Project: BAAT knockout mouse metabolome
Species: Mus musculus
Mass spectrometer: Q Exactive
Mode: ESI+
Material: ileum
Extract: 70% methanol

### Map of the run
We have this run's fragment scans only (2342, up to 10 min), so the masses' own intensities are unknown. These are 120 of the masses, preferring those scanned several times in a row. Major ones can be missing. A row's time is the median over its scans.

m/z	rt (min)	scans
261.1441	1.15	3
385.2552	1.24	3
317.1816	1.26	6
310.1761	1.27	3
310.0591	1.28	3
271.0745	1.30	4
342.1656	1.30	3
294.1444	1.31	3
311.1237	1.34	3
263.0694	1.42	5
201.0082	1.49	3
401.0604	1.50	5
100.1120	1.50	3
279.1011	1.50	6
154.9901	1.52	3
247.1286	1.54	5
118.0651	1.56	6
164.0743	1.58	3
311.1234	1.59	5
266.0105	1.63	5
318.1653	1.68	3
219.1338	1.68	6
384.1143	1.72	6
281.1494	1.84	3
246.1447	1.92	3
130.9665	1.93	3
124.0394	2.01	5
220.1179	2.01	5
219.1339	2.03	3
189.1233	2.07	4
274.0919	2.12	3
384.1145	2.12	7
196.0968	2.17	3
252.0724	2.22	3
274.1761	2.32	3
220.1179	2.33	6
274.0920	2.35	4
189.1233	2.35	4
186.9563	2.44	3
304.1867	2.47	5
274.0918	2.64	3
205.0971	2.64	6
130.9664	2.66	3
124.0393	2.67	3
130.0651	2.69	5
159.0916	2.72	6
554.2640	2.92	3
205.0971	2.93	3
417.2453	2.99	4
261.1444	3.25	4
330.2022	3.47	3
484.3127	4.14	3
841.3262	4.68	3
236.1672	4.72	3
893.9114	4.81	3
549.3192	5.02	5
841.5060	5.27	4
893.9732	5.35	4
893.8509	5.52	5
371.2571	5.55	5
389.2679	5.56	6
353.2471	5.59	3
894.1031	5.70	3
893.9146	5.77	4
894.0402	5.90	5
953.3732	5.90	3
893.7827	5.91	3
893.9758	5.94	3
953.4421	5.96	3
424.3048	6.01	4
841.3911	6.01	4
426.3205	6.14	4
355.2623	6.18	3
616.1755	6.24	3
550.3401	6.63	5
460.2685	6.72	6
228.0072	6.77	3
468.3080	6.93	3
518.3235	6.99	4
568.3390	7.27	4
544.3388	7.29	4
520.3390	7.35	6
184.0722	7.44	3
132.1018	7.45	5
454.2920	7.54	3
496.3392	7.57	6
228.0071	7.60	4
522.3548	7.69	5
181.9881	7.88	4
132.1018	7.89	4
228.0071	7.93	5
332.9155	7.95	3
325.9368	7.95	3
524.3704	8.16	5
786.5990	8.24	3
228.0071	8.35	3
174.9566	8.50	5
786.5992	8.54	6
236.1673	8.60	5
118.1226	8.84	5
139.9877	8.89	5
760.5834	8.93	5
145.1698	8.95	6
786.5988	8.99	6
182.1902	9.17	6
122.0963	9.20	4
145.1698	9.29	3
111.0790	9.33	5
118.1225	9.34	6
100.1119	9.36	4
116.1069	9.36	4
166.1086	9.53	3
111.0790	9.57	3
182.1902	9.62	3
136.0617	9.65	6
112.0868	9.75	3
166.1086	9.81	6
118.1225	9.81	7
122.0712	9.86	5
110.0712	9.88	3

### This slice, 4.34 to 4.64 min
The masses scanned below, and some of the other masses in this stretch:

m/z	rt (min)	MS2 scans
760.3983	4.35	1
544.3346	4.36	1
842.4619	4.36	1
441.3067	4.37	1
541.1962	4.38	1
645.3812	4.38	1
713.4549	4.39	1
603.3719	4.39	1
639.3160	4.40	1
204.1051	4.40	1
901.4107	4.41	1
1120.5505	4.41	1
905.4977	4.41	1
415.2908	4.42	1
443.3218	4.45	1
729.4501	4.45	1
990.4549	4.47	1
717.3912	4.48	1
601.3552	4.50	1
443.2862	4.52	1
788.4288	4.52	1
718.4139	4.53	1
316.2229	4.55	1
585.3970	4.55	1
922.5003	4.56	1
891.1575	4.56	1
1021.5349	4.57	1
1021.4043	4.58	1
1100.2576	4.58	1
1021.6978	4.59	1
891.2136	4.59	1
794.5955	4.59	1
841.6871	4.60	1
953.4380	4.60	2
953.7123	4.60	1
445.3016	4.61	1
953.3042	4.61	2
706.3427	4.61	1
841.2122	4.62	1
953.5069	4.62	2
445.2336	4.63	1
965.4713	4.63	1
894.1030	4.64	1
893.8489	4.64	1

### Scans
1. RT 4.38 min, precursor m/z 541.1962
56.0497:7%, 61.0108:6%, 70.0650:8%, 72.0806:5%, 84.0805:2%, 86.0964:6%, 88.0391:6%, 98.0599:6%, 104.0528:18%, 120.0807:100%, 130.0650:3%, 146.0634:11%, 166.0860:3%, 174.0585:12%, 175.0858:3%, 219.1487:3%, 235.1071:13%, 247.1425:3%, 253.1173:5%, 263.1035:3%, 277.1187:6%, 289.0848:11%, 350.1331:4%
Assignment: Small ions: 120.0807 C8H10N+, 98.0599 C5H8NO+, 88.0391 C3H6NO2+, 86.0964 C5H12N+, 70.0650 C4H8N+, 56.0497 C3H6N+. Formula: undetermined. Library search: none.

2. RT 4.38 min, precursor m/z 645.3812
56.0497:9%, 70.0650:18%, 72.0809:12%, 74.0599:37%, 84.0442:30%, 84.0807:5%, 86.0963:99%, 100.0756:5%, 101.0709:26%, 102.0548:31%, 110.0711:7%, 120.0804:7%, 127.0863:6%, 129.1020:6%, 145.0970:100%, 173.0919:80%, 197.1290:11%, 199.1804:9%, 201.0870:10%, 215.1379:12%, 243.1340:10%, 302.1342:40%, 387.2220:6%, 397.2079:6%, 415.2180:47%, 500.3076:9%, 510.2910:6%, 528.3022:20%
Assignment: C29H53N6O10+; most likely C29H52N6O10 as [M+H]+. No structure assigned. (p = 0.73).
Ranked candidates for C29H52N6O10 [M+H]+:
0.11 CCC(C)C(N)C(=O)NC(CCC(=O)O)C(=O)NC(C(=O)NC(C)C(=O)NC(C(=O)NC(C(=O)O)C(C)C)C(C)CC)C(C)O (in silico)
0.08 CCC(C)C(NC(=O)C(CC(C)C)NC(=O)C(NC(=O)C(C)N)C(C)O)C(=O)NC(CC(=O)O)C(=O)NC(CC(C)C)C(=O)O
0.81 not listed
Annotated peaks:
528.3022: C24H42N5O8+
510.2910: C24H40N5O7+
500.3076: C23H42N5O7+
415.2180: C18H31N4O7+
302.1342: C12H20N3O6+
215.1379: C10H19N2O3+
201.0870: C8H13N2O4+
199.1804: C11H23N2O+
197.1290: C10H17N2O2+
173.0919: C7H13N2O3+
145.0970: C6H13N2O2+
129.1020: C6H13N2O+
127.0863: C6H11N2O+
120.0804: C8H10N+
110.0711: C5H8N3+
102.0548: C4H8NO2+
101.0709: C4H9N2O+
100.0756: C5H10NO+
86.0963: C5H12N+
84.0807: C5H10N+
84.0442: C4H6NO+
74.0599: C3H8NO+
72.0809: C4H10N+
70.0650: C4H8N+
56.0497: C3H6N+

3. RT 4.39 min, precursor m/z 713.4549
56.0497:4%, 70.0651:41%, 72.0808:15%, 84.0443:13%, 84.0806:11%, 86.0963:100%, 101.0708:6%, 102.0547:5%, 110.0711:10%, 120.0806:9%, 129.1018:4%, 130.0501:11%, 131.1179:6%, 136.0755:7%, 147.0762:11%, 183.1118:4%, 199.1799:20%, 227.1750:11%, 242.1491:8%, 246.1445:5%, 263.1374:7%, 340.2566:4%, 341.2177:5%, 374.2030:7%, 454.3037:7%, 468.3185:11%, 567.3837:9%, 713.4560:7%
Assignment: Tentative composition C33H61N8O9+. (p = 0.69).
Annotated peaks:
713.4560: precursor
468.3185: C23H42N5O5+
374.2030: C15H28N5O6+
246.1445: C10H20N3O4+
242.1491: C11H20N3O3+
227.1750: C12H23N2O2+
199.1799: C11H23N2O+
183.1118: C9H15N2O2+
147.0762: C5H11N2O3+
136.0755: C8H10NO+
131.1179: C6H15N2O+
130.0501: C5H8NO3+
129.1018: C6H13N2O+
120.0806: C8H10N+
110.0711: C5H8N3+
102.0547: C4H8NO2+
101.0708: C4H9N2O+
86.0963: C5H12N+
84.0806: C5H10N+
84.0443: C4H6NO+
72.0808: C4H10N+
70.0651: C4H8N+
56.0497: C3H6N+

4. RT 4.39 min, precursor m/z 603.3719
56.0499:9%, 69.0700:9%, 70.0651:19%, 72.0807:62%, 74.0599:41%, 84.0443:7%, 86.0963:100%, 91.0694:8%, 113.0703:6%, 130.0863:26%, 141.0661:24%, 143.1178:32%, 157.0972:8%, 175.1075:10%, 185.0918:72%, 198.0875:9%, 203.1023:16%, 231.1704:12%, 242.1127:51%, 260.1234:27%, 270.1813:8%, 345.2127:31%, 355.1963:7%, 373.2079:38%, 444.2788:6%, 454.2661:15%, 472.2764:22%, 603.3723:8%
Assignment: Tentative composition C27H51N6O9+. (p = 0.62).
Annotated peaks:
603.3723: precursor
472.2764: C21H38N5O7+
454.2661: C21H36N5O6+
373.2079: C16H29N4O6+
345.2127: C15H29N4O5+
270.1813: C13H24N3O3+
260.1234: C10H18N3O5+
242.1127: C10H16N3O4+
231.1704: C11H23N2O3+
203.1023: C8H15N2O4+
198.0875: C8H12N3O3+
185.0918: C8H13N2O3+
175.1075: C7H15N2O3+
157.0972: C7H13N2O2+
143.1178: C7H15N2O+
141.0661: C6H9N2O2+
130.0863: C6H12NO2+
113.0703: C5H9N2O+
86.0963: C5H12N+
84.0443: C4H6NO+
74.0599: C3H8NO+
72.0807: C4H10N+
70.0651: C4H8N+
69.0700: C5H9+
56.0499: C3H6N+

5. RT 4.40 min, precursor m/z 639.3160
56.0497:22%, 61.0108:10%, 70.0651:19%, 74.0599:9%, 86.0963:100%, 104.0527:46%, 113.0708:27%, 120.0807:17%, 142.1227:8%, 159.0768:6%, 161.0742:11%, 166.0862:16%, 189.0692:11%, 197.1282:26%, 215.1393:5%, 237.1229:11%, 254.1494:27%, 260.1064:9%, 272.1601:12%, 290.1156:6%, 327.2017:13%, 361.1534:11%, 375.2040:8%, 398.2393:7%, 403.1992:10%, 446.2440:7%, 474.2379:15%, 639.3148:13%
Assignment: C29H47N6O8S+; most likely C29H46N6O8S as [M+H]+. No structure assigned. (p = 0.76).
Annotated peaks:
639.3148: precursor
403.1992: C17H31N4O5S+
398.2393: C18H32N5O5+
361.1534: C14H25N4O5S+
272.1601: C12H22N3O4+
254.1494: C12H20N3O3+
237.1229: C12H17N2O3+
215.1393: C10H19N2O3+
197.1282: C10H17N2O2+
166.0862: C9H12NO2+
161.0742: C6H13N2OS+
159.0768: C6H11N2O3+
142.1227: C8H16NO+
120.0807: C8H10N+
113.0708: C5H9N2O+
104.0527: C4H10NS+
86.0963: C5H12N+
74.0599: C3H8NO+
70.0651: C4H8N+
61.0108: C2H5S+
56.0497: C3H6N+

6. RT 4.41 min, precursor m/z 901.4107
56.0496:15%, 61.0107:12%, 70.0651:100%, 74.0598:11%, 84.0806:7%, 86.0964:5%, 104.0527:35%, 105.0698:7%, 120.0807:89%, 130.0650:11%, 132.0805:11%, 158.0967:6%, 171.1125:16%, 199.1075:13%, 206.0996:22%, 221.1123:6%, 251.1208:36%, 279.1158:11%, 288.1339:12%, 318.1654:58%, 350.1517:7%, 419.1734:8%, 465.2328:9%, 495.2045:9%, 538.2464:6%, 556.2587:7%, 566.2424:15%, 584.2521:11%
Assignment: Tentative composition C42H61N8O12S+. (p = 0.69).
Ranked candidates for C42H60N8O12S [M+H]+:
0.12 CSCCC(N)C(=O)NC(Cc1ccccc1)C(=O)NC(C)C(=O)NC(CO)C(=O)NC(Cc1ccccc1)C(=O)N1CCCC1C(=O)NC(C(=O)NC(C(=O)O)C(C)O)C(C)O (in silico)
0.88 not listed
Annotated peaks:
318.1654: C13H24N3O6+
221.1123: C8H17N2O5+
171.1125: C8H15N2O2+
158.0967: C11H12N+
132.0805: C9H10N+
130.0650: C9H8N+
120.0807: C8H10N+
105.0698: C8H9+
104.0527: C4H10NS+
86.0964: C5H12N+
84.0806: C5H10N+
74.0598: C3H8NO+
70.0651: C4H8N+
61.0107: C2H5S+
56.0496: C3H6N+

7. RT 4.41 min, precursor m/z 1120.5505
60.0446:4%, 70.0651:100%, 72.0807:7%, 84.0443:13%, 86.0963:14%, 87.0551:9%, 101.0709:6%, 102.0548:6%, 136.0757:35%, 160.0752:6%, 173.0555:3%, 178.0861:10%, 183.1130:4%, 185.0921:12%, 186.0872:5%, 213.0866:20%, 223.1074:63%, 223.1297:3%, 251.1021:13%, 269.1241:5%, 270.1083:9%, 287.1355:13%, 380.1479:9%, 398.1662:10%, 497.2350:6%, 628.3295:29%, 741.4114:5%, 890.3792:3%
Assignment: Small ions: 136.0757 C8H10NO+, 102.0548 C4H8NO2+, 101.0709 C4H9N2O+, 87.0551 C3H7N2O+, 86.0963 C5H12N+, 84.0443 C4H6NO+, 72.0807 C4H10N+, 70.0651 C4H8N+. Formula: undetermined. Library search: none.

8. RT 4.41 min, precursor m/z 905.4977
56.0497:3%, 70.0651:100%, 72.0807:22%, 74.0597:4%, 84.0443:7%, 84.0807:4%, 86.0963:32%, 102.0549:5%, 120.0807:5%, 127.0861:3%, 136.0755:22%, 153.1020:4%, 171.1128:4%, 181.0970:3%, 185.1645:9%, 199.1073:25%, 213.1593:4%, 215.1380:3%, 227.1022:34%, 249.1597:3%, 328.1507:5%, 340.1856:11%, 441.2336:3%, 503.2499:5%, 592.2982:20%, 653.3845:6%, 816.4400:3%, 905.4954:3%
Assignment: Small ions: 136.0755 C8H10NO+, 120.0807 C8H10N+, 86.0963 C5H12N+, 84.0443 C4H6NO+, 72.0807 C4H10N+, 70.0651 C4H8N+. Formula: undetermined. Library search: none.

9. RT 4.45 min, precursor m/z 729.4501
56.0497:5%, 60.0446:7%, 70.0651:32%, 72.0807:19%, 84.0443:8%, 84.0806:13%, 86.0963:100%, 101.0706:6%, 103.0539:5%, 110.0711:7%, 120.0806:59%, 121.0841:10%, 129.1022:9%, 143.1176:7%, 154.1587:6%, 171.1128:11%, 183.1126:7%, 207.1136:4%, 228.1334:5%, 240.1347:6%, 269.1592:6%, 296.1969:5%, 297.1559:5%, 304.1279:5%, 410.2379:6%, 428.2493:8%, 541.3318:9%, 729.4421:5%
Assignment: Small ions: 171.1128 C8H15N2O2+, 154.1587 C10H20N+, 143.1176 C7H15N2O+, 129.1022 C6H13N2O+, 120.0806 C8H10N+, 110.0711 C5H8N3+, 101.0706 C4H9N2O+, 86.0963 C5H12N+, 84.0806 C5H10N+, 84.0443 C4H6NO+, 72.0807 C4H10N+, 70.0651 C4H8N+, 60.0446 C2H6NO+, 56.0497 C3H6N+. Formula: undetermined. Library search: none.

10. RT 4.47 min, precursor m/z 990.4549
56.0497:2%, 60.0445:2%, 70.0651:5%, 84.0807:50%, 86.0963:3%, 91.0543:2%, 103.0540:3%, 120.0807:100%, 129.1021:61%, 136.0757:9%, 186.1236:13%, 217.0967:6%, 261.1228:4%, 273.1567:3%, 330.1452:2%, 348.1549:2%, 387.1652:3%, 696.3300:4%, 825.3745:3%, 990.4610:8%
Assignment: Small ions: 136.0757 C8H10NO+, 129.1021 C6H13N2O+, 120.0807 C8H10N+, 84.0807 C5H10N+, 70.0651 C4H8N+. Formula: undetermined. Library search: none.

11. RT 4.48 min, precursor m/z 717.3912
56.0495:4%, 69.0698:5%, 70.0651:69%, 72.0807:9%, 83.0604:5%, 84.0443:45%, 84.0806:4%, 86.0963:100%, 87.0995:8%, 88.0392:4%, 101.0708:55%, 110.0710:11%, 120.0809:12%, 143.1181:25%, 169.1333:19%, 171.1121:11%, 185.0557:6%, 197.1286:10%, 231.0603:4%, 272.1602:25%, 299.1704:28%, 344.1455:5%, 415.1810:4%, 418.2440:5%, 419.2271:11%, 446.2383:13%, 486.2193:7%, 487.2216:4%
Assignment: C34H53N8O9+; most likely C34H52N8O9 as [M+H]+. No structure assigned. (p = 0.71).
Annotated peaks:
486.2193: C20H32N5O9+
415.1810: C17H27N4O8+
272.1602: C12H22N3O4+
231.0603: C8H11N2O6+
197.1286: C10H17N2O2+
185.0557: C7H9N2O4+
171.1121: C8H15N2O2+
169.1333: C9H17N2O+
143.1181: C7H15N2O+
120.0809: C8H10N+
110.0710: C5H8N3+
101.0708: C4H9N2O+
88.0392: C3H6NO2+
86.0963: C5H12N+
84.0806: C5H10N+
84.0443: C4H6NO+
83.0604: C4H7N2+
72.0807: C4H10N+
70.0651: C4H8N+
69.0698: C5H9+

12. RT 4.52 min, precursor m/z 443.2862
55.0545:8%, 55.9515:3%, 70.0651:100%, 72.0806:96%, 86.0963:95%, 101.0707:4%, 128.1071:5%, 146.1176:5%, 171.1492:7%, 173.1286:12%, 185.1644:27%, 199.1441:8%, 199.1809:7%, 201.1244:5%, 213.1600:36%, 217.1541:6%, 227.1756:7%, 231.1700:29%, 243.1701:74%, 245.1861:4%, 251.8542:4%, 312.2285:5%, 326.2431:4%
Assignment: C21H39N4O6+; most likely C21H38N4O6 as [M+H]+. No structure assigned. (p = 0.89). Likely class: Polypeptides.
Annotated peaks:
326.2431: C17H32N3O3+
312.2285: C16H30N3O3+
243.1701: C12H23N2O3+
231.1700: C11H23N2O3+
227.1756: C12H23N2O2+
217.1541: C10H21N2O3+
213.1600: C11H21N2O2+
199.1809: C11H23N2O+
199.1441: C10H19N2O2+
185.1644: C10H21N2O+
173.1286: C8H17N2O2+
171.1492: C9H19N2O+
146.1176: C7H16NO2+
128.1071: C7H14NO+
86.0963: C5H12N+
72.0806: C4H10N+
70.0651: C4H8N+
55.0545: C4H7+

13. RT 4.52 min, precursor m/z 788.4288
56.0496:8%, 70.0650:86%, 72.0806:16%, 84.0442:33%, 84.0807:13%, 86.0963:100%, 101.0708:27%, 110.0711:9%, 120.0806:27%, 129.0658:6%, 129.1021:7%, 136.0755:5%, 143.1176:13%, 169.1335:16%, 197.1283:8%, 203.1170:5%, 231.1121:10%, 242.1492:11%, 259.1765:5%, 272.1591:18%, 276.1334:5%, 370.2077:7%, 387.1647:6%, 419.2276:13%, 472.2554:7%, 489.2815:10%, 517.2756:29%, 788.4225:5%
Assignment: C37H58N9O10+; most likely C37H57N9O10 as [M+H]+. No structure assigned. (p = 0.80). Likely class: Polypeptides.
Annotated peaks:
788.4225: precursor
276.1334: C14H18N3O3+
259.1765: C11H23N4O3+
242.1492: C11H20N3O3+
231.1121: C13H15N2O2+
203.1170: C12H15N2O+
197.1283: C10H17N2O2+
169.1335: C9H17N2O+
143.1176: C7H15N2O+
136.0755: C8H10NO+
129.1021: C6H13N2O+
129.0658: C5H9N2O2+
120.0806: C8H10N+
110.0711: C5H8N3+
101.0708: C4H9N2O+
86.0963: C5H12N+
84.0807: C5H10N+
84.0442: C4H6NO+
72.0806: C4H10N+
70.0650: C4H8N+
56.0496: C3H6N+

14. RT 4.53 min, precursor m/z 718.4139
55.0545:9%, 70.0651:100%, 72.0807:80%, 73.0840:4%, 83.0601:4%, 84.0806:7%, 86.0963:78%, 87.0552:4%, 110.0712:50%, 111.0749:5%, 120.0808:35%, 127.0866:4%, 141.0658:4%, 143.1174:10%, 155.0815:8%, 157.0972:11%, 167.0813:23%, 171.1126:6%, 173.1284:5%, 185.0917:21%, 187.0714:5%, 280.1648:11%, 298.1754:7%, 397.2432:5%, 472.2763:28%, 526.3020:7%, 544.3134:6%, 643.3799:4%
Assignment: C35H56N7O9+; most likely C35H55N7O9 as [M+H]+. No structure assigned. (p = 0.70).
Annotated peaks:
643.3799: C33H51N6O7+ (loss of C2H5NO2)
544.3134: C28H42N5O6+
472.2763: C21H38N5O7+
298.1754: C14H24N3O4+
280.1648: C14H22N3O3+
187.0714: C7H11N2O4+
185.0917: C8H13N2O3+
173.1284: C8H17N2O2+
171.1126: C8H15N2O2+
167.0813: C8H11N2O2+
157.0972: C7H13N2O2+
155.0815: C7H11N2O2+
143.1174: C7H15N2O+
127.0866: C6H11N2O+
120.0808: C8H10N+
110.0712: C5H8N3+
87.0552: C3H7N2O+
86.0963: C5H12N+
84.0806: C5H10N+
83.0601: C4H7N2+
72.0807: C4H10N+
70.0651: C4H8N+
55.0545: C4H7+

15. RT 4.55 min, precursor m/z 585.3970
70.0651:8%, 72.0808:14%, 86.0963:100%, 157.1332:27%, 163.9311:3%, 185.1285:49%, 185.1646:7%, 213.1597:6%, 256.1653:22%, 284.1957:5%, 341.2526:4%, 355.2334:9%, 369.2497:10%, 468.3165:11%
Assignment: C28H53N6O7+; most likely C28H52N6O7 as [M+H]+. No structure assigned. (p = 0.87). Likely class: Carboxylic acids and derivatives. This scan alone may not settle the call.
Annotated peaks:
468.3165: C23H42N5O5+
369.2497: C18H33N4O4+
355.2334: C17H31N4O4+
284.1957: C14H26N3O3+
256.1653: C12H22N3O3+
213.1597: C11H21N2O2+
185.1646: C10H21N2O+
185.1285: C9H17N2O2+
157.1332: C8H17N2O+
86.0963: C5H12N+
72.0808: C4H10N+
70.0651: C4H8N+

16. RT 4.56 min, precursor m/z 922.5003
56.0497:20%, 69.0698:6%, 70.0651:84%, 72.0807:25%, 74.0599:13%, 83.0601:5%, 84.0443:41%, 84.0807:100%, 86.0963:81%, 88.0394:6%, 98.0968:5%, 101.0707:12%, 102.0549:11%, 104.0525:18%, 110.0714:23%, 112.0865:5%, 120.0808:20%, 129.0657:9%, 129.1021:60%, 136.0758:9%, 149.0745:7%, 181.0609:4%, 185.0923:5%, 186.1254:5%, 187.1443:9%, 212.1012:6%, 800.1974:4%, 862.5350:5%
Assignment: Small ions: 136.0758 C8H10NO+, 129.1021 C6H13N2O+, 129.0657 C5H9N2O2+, 120.0808 C8H10N+, 110.0714 C5H8N3+, 102.0549 C4H8NO2+, 101.0707 C4H9N2O+, 98.0968 C6H12N+, 88.0394 C3H6NO2+, 86.0963 C5H12N+, 84.0807 C5H10N+, 84.0443 C4H6NO+, 83.0601 C4H7N2+, 74.0599 C3H8NO+, 72.0807 C4H10N+, 70.0651 C4H8N+, 69.0698 C5H9+, 56.0497 C3H6N+. Formula: undetermined. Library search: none.

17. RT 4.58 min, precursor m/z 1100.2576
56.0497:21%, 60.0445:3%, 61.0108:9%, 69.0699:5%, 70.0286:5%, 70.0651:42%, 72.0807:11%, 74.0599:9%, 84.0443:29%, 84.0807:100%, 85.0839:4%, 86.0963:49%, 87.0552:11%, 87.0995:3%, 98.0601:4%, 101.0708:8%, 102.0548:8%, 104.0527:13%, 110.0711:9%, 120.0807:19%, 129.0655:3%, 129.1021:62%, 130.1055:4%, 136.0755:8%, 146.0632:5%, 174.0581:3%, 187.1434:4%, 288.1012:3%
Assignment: Small ions: 136.0755 C8H10NO+, 129.1021 C6H13N2O+, 120.0807 C8H10N+, 110.0711 C5H8N3+, 102.0548 C4H8NO2+, 101.0708 C4H9N2O+, 87.0552 C3H7N2O+, 86.0963 C5H12N+, 84.0807 C5H10N+, 84.0443 C4H6NO+, 74.0599 C3H8NO+, 72.0807 C4H10N+, 70.0651 C4H8N+, 56.0497 C3H6N+. Formula: undetermined. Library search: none.

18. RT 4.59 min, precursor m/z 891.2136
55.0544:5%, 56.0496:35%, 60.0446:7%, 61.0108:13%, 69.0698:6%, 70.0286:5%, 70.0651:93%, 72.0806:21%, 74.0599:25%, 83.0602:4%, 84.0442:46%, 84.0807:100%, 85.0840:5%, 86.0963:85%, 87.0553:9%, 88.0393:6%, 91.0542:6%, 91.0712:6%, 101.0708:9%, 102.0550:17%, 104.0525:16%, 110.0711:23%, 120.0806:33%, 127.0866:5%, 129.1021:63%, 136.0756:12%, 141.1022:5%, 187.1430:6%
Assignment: Small ions: 136.0756 C8H10NO+, 129.1021 C6H13N2O+, 120.0806 C8H10N+, 110.0711 C5H8N3+, 102.0550 C4H8NO2+, 101.0708 C4H9N2O+, 91.0542 C7H7+, 88.0393 C3H6NO2+, 87.0553 C3H7N2O+, 86.0963 C5H12N+, 84.0807 C5H10N+, 84.0442 C4H6NO+, 74.0599 C3H8NO+, 72.0806 C4H10N+, 70.0651 C4H8N+, 69.0698 C5H9+, 60.0446 C2H6NO+, 56.0496 C3H6N+. Formula: undetermined. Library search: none.

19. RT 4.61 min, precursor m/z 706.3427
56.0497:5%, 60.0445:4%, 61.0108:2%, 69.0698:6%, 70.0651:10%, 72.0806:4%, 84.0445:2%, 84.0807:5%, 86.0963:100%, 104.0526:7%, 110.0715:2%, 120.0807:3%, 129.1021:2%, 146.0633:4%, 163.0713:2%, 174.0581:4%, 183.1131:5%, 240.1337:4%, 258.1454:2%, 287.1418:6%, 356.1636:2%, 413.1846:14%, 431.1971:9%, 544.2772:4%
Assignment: Small ions: 86.0963 C5H12N+, 70.0651 C4H8N+, 69.0698 C5H9+. Formula: undetermined. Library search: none.

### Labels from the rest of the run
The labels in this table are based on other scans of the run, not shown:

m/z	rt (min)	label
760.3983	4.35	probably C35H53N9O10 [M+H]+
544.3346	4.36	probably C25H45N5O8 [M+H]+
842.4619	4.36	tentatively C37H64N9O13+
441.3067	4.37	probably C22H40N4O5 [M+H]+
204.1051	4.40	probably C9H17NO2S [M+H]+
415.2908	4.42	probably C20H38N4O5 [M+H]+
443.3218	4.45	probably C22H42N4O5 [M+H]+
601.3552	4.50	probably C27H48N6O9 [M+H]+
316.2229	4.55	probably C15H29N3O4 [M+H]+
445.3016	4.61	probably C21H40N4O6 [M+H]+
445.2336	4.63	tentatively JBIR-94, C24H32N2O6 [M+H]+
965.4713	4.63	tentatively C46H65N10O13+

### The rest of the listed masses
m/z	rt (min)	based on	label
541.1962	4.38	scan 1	not assigned
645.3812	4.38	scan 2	probably C29H52N6O10 [M+H]+
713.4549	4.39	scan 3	tentatively C33H61N8O9+
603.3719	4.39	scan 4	tentatively C27H51N6O9+
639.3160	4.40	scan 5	probably C29H46N6O8S [M+H]+
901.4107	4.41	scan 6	tentatively C42H61N8O12S+
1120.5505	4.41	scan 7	not assigned
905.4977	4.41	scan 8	not assigned
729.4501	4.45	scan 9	not assigned
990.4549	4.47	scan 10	not assigned
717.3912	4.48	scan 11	probably C34H52N8O9 [M+H]+
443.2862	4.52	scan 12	probably C21H38N4O6 [M+H]+
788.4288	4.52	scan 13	probably C37H57N9O10 [M+H]+
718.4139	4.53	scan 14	probably C35H55N7O9 [M+H]+
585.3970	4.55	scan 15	probably C28H52N6O7 [M+H]+
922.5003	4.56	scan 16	not assigned
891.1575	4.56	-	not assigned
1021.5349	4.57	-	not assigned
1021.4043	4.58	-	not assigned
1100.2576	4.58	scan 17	not assigned
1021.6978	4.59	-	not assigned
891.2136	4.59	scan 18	not assigned
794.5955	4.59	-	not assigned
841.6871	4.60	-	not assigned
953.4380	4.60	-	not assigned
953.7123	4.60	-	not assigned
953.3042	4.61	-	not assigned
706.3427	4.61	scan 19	not assigned
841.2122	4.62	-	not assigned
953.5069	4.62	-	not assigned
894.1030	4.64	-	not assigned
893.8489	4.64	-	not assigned